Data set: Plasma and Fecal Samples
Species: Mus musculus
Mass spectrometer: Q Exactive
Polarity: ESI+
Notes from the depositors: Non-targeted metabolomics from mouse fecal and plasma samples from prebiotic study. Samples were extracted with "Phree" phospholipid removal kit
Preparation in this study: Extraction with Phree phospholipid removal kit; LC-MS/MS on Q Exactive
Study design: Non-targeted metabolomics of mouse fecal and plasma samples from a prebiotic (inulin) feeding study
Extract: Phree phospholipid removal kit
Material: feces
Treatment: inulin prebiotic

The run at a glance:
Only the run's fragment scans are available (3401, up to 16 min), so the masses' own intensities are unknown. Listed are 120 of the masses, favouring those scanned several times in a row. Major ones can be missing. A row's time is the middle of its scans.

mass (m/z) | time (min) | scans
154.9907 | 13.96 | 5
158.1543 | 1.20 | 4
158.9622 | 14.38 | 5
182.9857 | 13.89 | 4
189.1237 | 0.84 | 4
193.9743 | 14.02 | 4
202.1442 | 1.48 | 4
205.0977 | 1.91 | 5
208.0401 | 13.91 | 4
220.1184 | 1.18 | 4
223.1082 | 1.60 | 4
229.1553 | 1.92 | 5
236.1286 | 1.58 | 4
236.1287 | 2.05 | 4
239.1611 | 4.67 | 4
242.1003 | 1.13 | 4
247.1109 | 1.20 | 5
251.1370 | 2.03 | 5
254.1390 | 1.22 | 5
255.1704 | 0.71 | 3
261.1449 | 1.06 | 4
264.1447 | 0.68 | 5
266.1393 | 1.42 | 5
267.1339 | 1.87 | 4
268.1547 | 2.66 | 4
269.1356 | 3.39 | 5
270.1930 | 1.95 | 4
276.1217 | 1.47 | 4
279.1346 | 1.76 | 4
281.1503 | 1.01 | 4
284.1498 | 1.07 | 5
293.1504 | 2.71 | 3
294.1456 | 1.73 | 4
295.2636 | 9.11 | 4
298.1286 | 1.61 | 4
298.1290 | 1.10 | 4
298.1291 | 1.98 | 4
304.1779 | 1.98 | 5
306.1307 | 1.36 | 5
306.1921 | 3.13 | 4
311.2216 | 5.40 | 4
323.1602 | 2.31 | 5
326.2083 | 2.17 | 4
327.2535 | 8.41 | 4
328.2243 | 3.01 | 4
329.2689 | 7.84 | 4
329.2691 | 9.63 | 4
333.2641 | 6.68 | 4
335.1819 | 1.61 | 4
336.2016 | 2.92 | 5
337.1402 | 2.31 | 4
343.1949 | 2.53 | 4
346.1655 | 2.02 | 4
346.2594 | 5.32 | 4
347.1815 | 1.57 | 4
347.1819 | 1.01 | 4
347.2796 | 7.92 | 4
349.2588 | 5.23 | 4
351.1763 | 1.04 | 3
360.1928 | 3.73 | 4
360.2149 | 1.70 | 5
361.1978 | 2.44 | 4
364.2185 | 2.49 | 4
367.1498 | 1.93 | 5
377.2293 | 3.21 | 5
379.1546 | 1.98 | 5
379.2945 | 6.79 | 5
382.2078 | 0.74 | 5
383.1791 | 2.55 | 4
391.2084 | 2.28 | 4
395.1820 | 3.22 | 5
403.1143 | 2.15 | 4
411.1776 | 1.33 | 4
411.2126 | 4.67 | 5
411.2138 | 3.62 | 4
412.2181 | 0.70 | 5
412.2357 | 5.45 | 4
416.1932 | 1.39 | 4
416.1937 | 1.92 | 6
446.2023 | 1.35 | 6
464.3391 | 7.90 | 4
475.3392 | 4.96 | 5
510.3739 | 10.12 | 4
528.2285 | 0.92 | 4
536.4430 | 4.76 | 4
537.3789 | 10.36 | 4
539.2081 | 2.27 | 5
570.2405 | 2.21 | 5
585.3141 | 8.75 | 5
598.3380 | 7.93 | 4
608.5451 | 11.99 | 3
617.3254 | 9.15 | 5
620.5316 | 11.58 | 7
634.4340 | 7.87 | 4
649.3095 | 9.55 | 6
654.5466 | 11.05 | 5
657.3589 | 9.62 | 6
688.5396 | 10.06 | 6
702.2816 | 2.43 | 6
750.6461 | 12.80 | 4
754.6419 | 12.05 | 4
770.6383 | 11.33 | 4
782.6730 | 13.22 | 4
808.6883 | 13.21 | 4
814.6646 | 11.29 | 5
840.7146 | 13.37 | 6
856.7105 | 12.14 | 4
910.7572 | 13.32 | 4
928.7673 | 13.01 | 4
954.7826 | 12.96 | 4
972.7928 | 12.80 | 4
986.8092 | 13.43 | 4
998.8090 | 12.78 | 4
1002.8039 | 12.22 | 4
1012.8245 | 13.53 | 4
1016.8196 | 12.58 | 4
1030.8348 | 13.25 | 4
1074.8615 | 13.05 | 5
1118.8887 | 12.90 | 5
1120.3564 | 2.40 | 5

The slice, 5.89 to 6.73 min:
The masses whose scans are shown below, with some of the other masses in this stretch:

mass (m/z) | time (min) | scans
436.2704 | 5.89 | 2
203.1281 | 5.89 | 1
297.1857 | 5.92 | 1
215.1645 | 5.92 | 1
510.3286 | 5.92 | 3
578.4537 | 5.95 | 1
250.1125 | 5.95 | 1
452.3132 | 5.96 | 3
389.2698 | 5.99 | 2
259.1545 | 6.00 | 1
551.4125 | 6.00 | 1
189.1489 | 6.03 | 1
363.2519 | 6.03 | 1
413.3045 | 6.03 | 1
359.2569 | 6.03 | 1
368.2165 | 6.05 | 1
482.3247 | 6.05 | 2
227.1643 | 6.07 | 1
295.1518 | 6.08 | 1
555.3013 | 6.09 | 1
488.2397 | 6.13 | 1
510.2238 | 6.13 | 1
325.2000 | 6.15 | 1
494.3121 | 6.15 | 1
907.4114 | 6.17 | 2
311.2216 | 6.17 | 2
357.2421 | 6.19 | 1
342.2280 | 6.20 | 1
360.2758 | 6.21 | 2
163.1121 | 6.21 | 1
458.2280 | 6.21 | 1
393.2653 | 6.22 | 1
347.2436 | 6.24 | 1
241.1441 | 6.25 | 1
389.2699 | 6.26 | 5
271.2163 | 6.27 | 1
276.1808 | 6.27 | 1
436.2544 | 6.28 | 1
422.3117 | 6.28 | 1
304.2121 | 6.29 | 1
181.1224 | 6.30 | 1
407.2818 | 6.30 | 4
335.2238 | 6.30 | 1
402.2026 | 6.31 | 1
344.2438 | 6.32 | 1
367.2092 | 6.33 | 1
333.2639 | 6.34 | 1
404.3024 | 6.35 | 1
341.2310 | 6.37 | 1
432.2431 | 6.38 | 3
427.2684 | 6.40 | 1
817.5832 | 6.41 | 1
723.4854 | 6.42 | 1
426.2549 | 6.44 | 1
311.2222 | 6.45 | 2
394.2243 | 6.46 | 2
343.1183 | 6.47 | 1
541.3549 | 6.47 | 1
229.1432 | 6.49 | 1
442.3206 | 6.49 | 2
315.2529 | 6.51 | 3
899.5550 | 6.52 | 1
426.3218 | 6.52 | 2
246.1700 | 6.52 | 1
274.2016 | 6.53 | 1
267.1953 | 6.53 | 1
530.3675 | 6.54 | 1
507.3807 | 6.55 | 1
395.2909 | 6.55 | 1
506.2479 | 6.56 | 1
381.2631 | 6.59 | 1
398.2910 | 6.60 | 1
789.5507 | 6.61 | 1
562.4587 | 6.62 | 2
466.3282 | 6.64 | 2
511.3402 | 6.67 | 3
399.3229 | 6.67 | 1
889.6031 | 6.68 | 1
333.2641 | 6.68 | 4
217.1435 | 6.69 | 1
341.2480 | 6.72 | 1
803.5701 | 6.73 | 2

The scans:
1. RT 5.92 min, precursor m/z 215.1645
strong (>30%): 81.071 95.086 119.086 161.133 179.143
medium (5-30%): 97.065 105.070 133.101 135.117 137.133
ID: C12H23O3+; most likely C12H22O3 as [M+H]+. No structure assigned.
Peaks: 81.071: C6H9+; 95.086: C7H11+; 97.065: C6H9O+; 105.070: C8H9+; 119.086: C9H11+; 133.101: C10H13+; 135.117: C10H15+; 137.133: C10H17+; 161.133: C12H17+; 179.143: C12H19O+

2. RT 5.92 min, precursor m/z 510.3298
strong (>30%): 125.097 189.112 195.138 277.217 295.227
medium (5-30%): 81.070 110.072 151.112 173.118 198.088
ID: Small ions: 173.118 C9H17O3+, 125.097 C8H13O+, 81.070 C6H9+.

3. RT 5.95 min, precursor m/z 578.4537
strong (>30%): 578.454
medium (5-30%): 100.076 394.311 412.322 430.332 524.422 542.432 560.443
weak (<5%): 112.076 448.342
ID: Tentative: N-acetyl-spermidine-CA (C33H59N3O5, [M+H]+), CC(=O)NCCCCNCCCNC(=O)CCC(C)C1CCC2C3C(O)CC4CC(O)CCC4(C)C3CC(O)C12C, or a close isomer.
Peaks: 100.076: C5H10NO+; 112.076: C6H10NO+; 430.332: C27H44NO3+; 448.342: C27H46NO4+; 524.422: C33H54N3O2+; 542.432: C33H56N3O3+; 560.443: C33H58N3O4+; 578.454: C33H60N3O5+ precursor

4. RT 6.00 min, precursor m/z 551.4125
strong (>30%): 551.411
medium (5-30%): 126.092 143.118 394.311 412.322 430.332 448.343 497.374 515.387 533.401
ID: Losses from the precursor: H2O to 533.401. Small ions: 143.118 C7H15N2O+, 126.092 C7H12NO+.

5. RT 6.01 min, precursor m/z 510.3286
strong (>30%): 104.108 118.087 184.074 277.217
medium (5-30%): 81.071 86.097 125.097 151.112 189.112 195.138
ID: Small ions: 151.112 C10H15O+, 125.097 C8H13O+, 118.087 C5H12NO2+, 104.108 C5H14NO+, 86.097 C5H12N+, 81.071 C6H9+. Possible markers: 104.108 (choline).

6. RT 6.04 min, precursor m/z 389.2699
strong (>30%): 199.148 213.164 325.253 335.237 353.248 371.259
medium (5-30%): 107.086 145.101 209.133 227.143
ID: The ion is C24H37O4+. Likely class: Steroids and steroid derivatives. This scan alone may not settle the call.
Peaks: 107.086: C8H11+; 145.101: C11H13+; 199.148: C15H19+; 209.133: C16H17+; 213.164: C16H21+; 227.143: C16H19O+; 325.253: C23H33O+; 335.237: C24H31O+; 353.248: C24H33O2+; 371.259: C24H35O3+

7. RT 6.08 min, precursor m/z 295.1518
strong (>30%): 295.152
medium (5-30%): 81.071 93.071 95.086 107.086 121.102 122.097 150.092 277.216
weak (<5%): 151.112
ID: Small ions: 151.112 C10H15O+, 122.097 C8H12N+, 121.102 C9H13+, 107.086 C8H11+, 95.086 C7H11+, 93.071 C7H9+, 81.071 C6H9+.

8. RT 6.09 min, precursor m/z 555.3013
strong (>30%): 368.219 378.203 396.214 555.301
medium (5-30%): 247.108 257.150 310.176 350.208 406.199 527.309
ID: Tentative formulas, best first: C26H43N4O9+ 0.16.

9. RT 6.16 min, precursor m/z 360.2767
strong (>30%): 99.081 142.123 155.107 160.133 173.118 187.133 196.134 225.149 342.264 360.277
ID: C19H38NO5+; most likely C19H37NO5 as [M+H]+. No structure assigned.
Peaks: 99.081: C6H11O+; 142.123: C8H16NO+; 155.107: C9H15O2+; 160.133: C8H18NO2+; 173.118: C9H17O3+; 187.133: C10H19O3+; 196.134: C11H18NO2+; 342.264: C19H36NO4+; 360.277: C19H38NO5+ precursor

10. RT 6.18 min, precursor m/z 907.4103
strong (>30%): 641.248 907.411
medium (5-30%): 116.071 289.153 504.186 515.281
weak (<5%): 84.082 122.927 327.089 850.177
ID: Small ions: 116.071 C5H10NO2+, 84.082 C5H10N+.

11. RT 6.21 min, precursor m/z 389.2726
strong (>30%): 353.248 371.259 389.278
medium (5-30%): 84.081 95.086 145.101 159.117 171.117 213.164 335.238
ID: Small ions: 171.117 C13H15+, 159.117 C12H15+, 145.101 C11H13+, 95.086 C7H11+, 84.081 C5H10N+.

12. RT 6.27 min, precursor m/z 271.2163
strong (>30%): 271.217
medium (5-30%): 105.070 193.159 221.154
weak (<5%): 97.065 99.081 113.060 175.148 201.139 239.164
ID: Best ion formula, uncertain: C18H27N2+. This scan alone may not settle the call.

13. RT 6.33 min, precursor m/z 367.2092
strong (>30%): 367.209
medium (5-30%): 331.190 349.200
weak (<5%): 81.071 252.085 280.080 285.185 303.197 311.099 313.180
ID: Best ion formula, uncertain: C18H32NaO6+.
Peaks: 81.071: C6H9+; 349.200: C18H30NaO5+; 367.209: C18H32NaO6+ precursor

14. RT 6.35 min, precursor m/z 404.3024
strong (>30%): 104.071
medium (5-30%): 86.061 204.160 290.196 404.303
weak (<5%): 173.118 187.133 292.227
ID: Best ion formula, uncertain: C21H42NO6+. This ion alone may not settle the call.
Peaks: 86.061: C4H8NO+; 104.071: C4H10NO2+; 204.160: C10H22NO3+; 290.196: C14H28NO5+; 404.303: C21H42NO6+ precursor

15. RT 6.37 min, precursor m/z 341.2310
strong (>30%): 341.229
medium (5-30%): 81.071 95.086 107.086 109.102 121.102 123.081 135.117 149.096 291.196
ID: Small ions: 149.096 C10H13O+, 135.117 C10H15+, 123.081 C8H11O+, 121.102 C9H13+, 109.102 C8H13+, 107.086 C8H11+, 95.086 C7H11+, 81.071 C6H9+. Tentative formulas, best first: C19H33O5+ 0.39. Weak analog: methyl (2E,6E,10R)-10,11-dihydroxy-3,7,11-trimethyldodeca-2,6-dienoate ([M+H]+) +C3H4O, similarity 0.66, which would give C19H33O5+.

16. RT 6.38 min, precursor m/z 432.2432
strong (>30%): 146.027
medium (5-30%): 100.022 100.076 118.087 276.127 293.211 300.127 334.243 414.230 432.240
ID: C21H38NO6S+; most likely C21H37NO6S as [M+H]+. No structure assigned. This scan alone may not settle the call.
Candidates for C21H37NO6S [M+H]+, with the chance of each: CCCCCC(O)C(C=CC(=O)CCCCCCCC(=O)O)SCC(N)C(=O)O (in silico), p=0.09; CCCCCC1OC1C(CC(=O)CCCCCCCC(=O)O)SCC(N)C(=O)O (in silico), p=0.05; something else, p=0.86
Peaks: 100.022: C4H6NS+; 100.076: C5H10NO+; 118.087: C5H12NO2+; 146.027: C5H8NO2S+; 276.127: C12H22NO4S+; 293.211: C18H29O3+; 300.127: C14H22NO4S+; 334.243: C17H36NO3S+; 414.230: C21H36NO5S+; 432.240: C21H38NO6S+ precursor

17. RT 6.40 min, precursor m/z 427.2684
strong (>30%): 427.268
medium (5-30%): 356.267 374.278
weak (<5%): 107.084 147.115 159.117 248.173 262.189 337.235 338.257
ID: Best ion formula, uncertain: C21H40NaO7+. This ion alone may not settle the call.

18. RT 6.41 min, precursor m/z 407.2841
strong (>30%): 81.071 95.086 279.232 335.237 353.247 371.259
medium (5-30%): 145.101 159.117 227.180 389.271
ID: Small ions: 159.117 C12H15+, 145.101 C11H13+, 95.086 C7H11+, 81.071 C6H9+.

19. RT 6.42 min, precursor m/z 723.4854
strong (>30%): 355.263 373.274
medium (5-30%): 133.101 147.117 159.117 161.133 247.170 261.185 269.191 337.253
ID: Small ions: 161.133 C12H17+, 159.117 C12H15+, 147.117 C11H15+, 133.101 C10H13+. Tentative formulas, best first: C44H67O8+ 0.46.

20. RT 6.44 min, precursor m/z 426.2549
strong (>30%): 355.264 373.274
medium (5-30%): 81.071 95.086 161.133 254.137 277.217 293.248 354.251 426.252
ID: Small ions: 161.133 C12H17+, 95.086 C7H11+, 81.071 C6H9+.

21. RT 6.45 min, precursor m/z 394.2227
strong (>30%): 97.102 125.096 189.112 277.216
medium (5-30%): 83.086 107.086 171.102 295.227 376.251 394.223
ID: Formula only (level 4): C21H31NO6, [M+H]+.
Peaks: 83.086: C6H11+; 97.102: C7H13+; 107.086: C8H11+; 125.096: C8H13O+; 171.102: C9H15O3+; 189.112: C9H17O4+; 277.216: C18H29O2+; 295.227: C18H31O3+; 394.223: C21H32NO6+ precursor

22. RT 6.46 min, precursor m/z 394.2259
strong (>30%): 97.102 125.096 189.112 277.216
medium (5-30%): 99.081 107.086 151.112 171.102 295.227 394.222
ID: Small ions: 125.096 C8H13O+, 107.086 C8H11+, 99.081 C6H11O+, 97.102 C7H13+.

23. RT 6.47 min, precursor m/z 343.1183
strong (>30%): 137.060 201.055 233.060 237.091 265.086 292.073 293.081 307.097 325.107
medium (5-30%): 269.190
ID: The ion is C19H19O6+.
Peaks: 137.060: C8H9O2+; 201.055: C12H9O3+; 233.060: C16H9O2+; 237.091: C16H13O2+; 265.086: C17H13O3+; 292.073: C18H12O4+•; 293.081: C18H13O4+; 307.097: C19H15O4+; 325.107: C19H17O5+

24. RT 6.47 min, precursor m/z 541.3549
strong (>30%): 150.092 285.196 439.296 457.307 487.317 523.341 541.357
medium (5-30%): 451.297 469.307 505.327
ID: Small ions: 150.092 C9H12NO+.

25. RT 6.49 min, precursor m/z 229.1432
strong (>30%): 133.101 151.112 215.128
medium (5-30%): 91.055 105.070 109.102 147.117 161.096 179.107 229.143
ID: C12H21O4+; most likely C12H20O4 as [M+H]+. No structure assigned.
Peaks: 91.055: C7H7+; 105.070: C8H9+; 109.102: C8H13+; 133.101: C10H13+; 147.117: C11H15+; 151.112: C10H15O+; 161.096: C11H13O+; 179.107: C11H15O2+; 215.128: C11H19O4+; 229.143: C12H21O4+ precursor

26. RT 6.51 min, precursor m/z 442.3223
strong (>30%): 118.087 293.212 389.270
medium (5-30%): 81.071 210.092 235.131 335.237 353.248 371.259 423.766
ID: Small ions: 118.087 C5H12NO2+, 81.071 C6H9+.

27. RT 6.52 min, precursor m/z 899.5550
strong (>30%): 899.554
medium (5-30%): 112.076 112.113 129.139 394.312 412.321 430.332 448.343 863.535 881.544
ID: Losses from the precursor: H2O to 881.544, 2 H2O to 863.535. Small ions: 129.139 C7H17N2+, 112.113 C7H14N+, 112.076 C6H10NO+.

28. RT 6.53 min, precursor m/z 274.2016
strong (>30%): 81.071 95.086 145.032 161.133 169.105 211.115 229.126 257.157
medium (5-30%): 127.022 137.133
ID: Best ion formula, uncertain: C14H28NO4+.

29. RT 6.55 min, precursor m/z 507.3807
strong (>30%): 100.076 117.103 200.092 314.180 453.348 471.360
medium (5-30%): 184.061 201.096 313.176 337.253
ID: Best ion formula, uncertain: C29H51N2O5+. Likely class: Steroids and steroid derivatives.
Peaks: 100.076: C5H10NO+; 117.103: C5H13N2O+; 184.061: C8H10NO4+; 200.092: C9H14NO4+; 313.176: C15H25N2O5+; 453.348: C29H45N2O2+; 471.360: C29H47N2O3+

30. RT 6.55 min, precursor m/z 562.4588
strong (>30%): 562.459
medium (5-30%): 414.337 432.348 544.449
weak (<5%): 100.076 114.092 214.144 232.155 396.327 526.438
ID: C33H60N3O4+; most likely C33H59N3O4 as [M+H]+. No structure assigned. Likely class: Steroids and steroid derivatives.
Candidates for C33H59N3O4 [M+H]+, with the chance of each: CC(=O)NCCCCNCCCNC(=O)CCC(C)C1CCC2C3CCC4CC(O)CCC4(C)C3CC(O)C12C, p=0.18; CC(=O)NCCCCNCCCNC(=O)CCC(C)C1CCC2C3CC(O)C4CC(O)CCC4(C)C3CCC12C, p=0.15; N-acetyl-spermidine-CDCA, CC(=O)NCCCCNCCCNC(=O)CCC(C)C1CCC2C3C(O)CC4CC(O)CCC4(C)C3CCC12C, p=0.11; something else, p=0.56
Peaks: 100.076: C5H10NO+; 114.092: C6H12NO+; 214.144: C11H20NO3+; 232.155: C11H22NO4+; 414.337: C27H44NO2+; 432.348: C27H46NO3+; 526.438: C33H56N3O2+; 544.449: C33H58N3O3+; 562.459: C33H60N3O4+ precursor

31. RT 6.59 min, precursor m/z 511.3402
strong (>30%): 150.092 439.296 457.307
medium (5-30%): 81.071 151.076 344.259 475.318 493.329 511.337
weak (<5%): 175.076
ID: C27H47N2O7+; most likely C27H46N2O7 as [M+H]+. No structure assigned.
Peaks: 81.071: C6H9+; 150.092: C9H12NO+; 151.076: C9H11O2+; 175.076: C11H11O2+; 344.259: C22H34NO2+; 439.296: C27H39N2O3+; 457.307: C27H41N2O4+; 475.318: C27H43N2O5+; 493.329: C27H45N2O6+; 511.337: C27H47N2O7+ precursor

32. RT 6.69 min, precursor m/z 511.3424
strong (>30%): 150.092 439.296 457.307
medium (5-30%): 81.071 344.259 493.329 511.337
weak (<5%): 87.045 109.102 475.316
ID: Small ions: 150.092 C9H12NO+, 81.071 C6H9+.

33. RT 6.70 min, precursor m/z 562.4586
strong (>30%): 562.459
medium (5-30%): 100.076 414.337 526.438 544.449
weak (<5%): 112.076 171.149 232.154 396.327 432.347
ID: C33H60N3O4+; most likely C33H59N3O4 as [M+H]+. No structure assigned.
Peaks: 100.076: C5H10NO+; 112.076: C6H10NO+; 171.149: C9H19N2O+; 232.154: C11H22NO4+; 414.337: C27H44NO2+; 432.347: C27H46NO3+; 526.438: C33H56N3O2+; 544.449: C33H58N3O3+; 562.459: C33H60N3O4+ precursor

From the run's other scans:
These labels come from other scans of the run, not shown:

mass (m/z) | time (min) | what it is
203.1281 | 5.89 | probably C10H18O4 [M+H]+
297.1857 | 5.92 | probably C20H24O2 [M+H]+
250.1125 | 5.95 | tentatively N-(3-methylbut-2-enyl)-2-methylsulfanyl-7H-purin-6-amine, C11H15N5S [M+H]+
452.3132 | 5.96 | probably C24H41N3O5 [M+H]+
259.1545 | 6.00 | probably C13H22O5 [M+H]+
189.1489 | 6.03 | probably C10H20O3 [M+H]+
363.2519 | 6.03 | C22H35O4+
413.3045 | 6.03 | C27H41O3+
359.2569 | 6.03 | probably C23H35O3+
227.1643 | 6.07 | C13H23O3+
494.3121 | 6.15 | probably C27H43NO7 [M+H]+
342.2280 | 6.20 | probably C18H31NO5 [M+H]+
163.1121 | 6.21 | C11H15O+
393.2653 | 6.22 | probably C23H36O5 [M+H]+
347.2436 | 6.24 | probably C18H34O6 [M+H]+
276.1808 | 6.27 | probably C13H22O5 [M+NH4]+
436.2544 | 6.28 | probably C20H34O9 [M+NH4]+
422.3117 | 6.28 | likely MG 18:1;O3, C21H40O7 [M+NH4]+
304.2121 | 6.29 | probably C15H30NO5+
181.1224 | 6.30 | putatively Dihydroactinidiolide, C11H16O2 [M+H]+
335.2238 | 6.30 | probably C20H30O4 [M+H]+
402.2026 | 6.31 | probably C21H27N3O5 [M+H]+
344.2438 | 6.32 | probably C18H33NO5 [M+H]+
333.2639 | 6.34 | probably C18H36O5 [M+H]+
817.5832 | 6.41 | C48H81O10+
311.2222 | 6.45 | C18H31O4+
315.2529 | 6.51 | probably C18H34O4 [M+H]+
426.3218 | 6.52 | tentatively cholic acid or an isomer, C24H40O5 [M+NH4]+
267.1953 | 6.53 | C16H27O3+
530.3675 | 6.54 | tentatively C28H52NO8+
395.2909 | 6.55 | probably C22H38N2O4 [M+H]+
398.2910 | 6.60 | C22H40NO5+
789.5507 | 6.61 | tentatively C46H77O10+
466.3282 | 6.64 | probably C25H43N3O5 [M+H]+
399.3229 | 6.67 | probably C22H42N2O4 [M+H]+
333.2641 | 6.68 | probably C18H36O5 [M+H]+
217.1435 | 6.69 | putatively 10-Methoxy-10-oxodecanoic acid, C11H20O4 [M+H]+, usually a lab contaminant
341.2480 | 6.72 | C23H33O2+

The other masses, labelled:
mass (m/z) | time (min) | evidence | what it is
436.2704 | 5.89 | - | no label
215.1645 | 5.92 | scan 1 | probably C12H22O3 [M+H]+
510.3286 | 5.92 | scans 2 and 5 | no label
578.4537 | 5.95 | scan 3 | tentatively N-acetyl-spermidine-CA or an isomer, C33H59N3O5 [M+H]+
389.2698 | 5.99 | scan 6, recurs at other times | probably C24H37O4+ (perhaps background, or a peak's tail)
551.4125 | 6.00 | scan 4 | no label
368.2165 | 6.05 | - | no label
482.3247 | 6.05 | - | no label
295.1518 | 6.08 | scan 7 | no label
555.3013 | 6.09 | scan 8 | no label
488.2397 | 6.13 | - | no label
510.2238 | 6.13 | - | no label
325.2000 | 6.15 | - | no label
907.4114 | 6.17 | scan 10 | no label
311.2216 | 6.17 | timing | probably [M+H-2H2O]+ of the molecule that gives 347.2436 (C18H34O6)
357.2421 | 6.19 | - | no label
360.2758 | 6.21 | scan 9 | probably C19H37NO5 [M+H]+
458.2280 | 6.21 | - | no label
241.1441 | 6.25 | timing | probably [M+H-H2O]+ of the molecule that gives 276.1808 (C13H22O5)
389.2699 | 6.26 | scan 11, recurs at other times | no label (perhaps background, or a peak's tail)
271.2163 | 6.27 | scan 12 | tentatively C18H27N2+
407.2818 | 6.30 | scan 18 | no label
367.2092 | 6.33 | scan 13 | tentatively C18H32NaO6+
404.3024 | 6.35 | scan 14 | tentatively C21H42NO6+
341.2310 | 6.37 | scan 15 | no label
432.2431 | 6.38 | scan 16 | probably C21H37NO6S [M+H]+
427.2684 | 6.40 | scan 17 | tentatively C21H40NaO7+
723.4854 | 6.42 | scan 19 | no label
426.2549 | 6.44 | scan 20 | no label
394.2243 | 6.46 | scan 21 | probably C21H31NO6 [M+H]+
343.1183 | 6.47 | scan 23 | C19H19O6+
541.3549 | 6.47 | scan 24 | no label
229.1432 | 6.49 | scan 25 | probably C12H20O4 [M+H]+
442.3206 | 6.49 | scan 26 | no label
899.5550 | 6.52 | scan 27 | no label
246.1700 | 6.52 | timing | probably [M+NH4]+ of the molecule that gives 229.1432 (C12H20O4)
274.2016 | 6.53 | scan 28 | tentatively C14H28NO4+
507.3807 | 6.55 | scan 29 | tentatively C29H51N2O5+
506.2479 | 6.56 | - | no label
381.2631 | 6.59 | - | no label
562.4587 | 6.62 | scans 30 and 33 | probably C33H59N3O4 [M+H]+
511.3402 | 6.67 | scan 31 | probably C27H46N2O7 [M+H]+
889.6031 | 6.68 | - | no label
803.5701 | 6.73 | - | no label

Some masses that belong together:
- At 6.24 min, 2 masses probably come from one molecule, C18H34O6: 347.2436 [M+H]+ and 311.2216 [M+H-2H2O]+.
- At 6.27 min, 2 masses probably come from one molecule, C13H22O5: 276.1808 [M+NH4]+ and 241.1441 [M+H-H2O]+.
- At 6.49 min, 2 masses probably come from one molecule, C12H20O4: 229.1432 [M+H]+ and 246.1700 [M+NH4]+.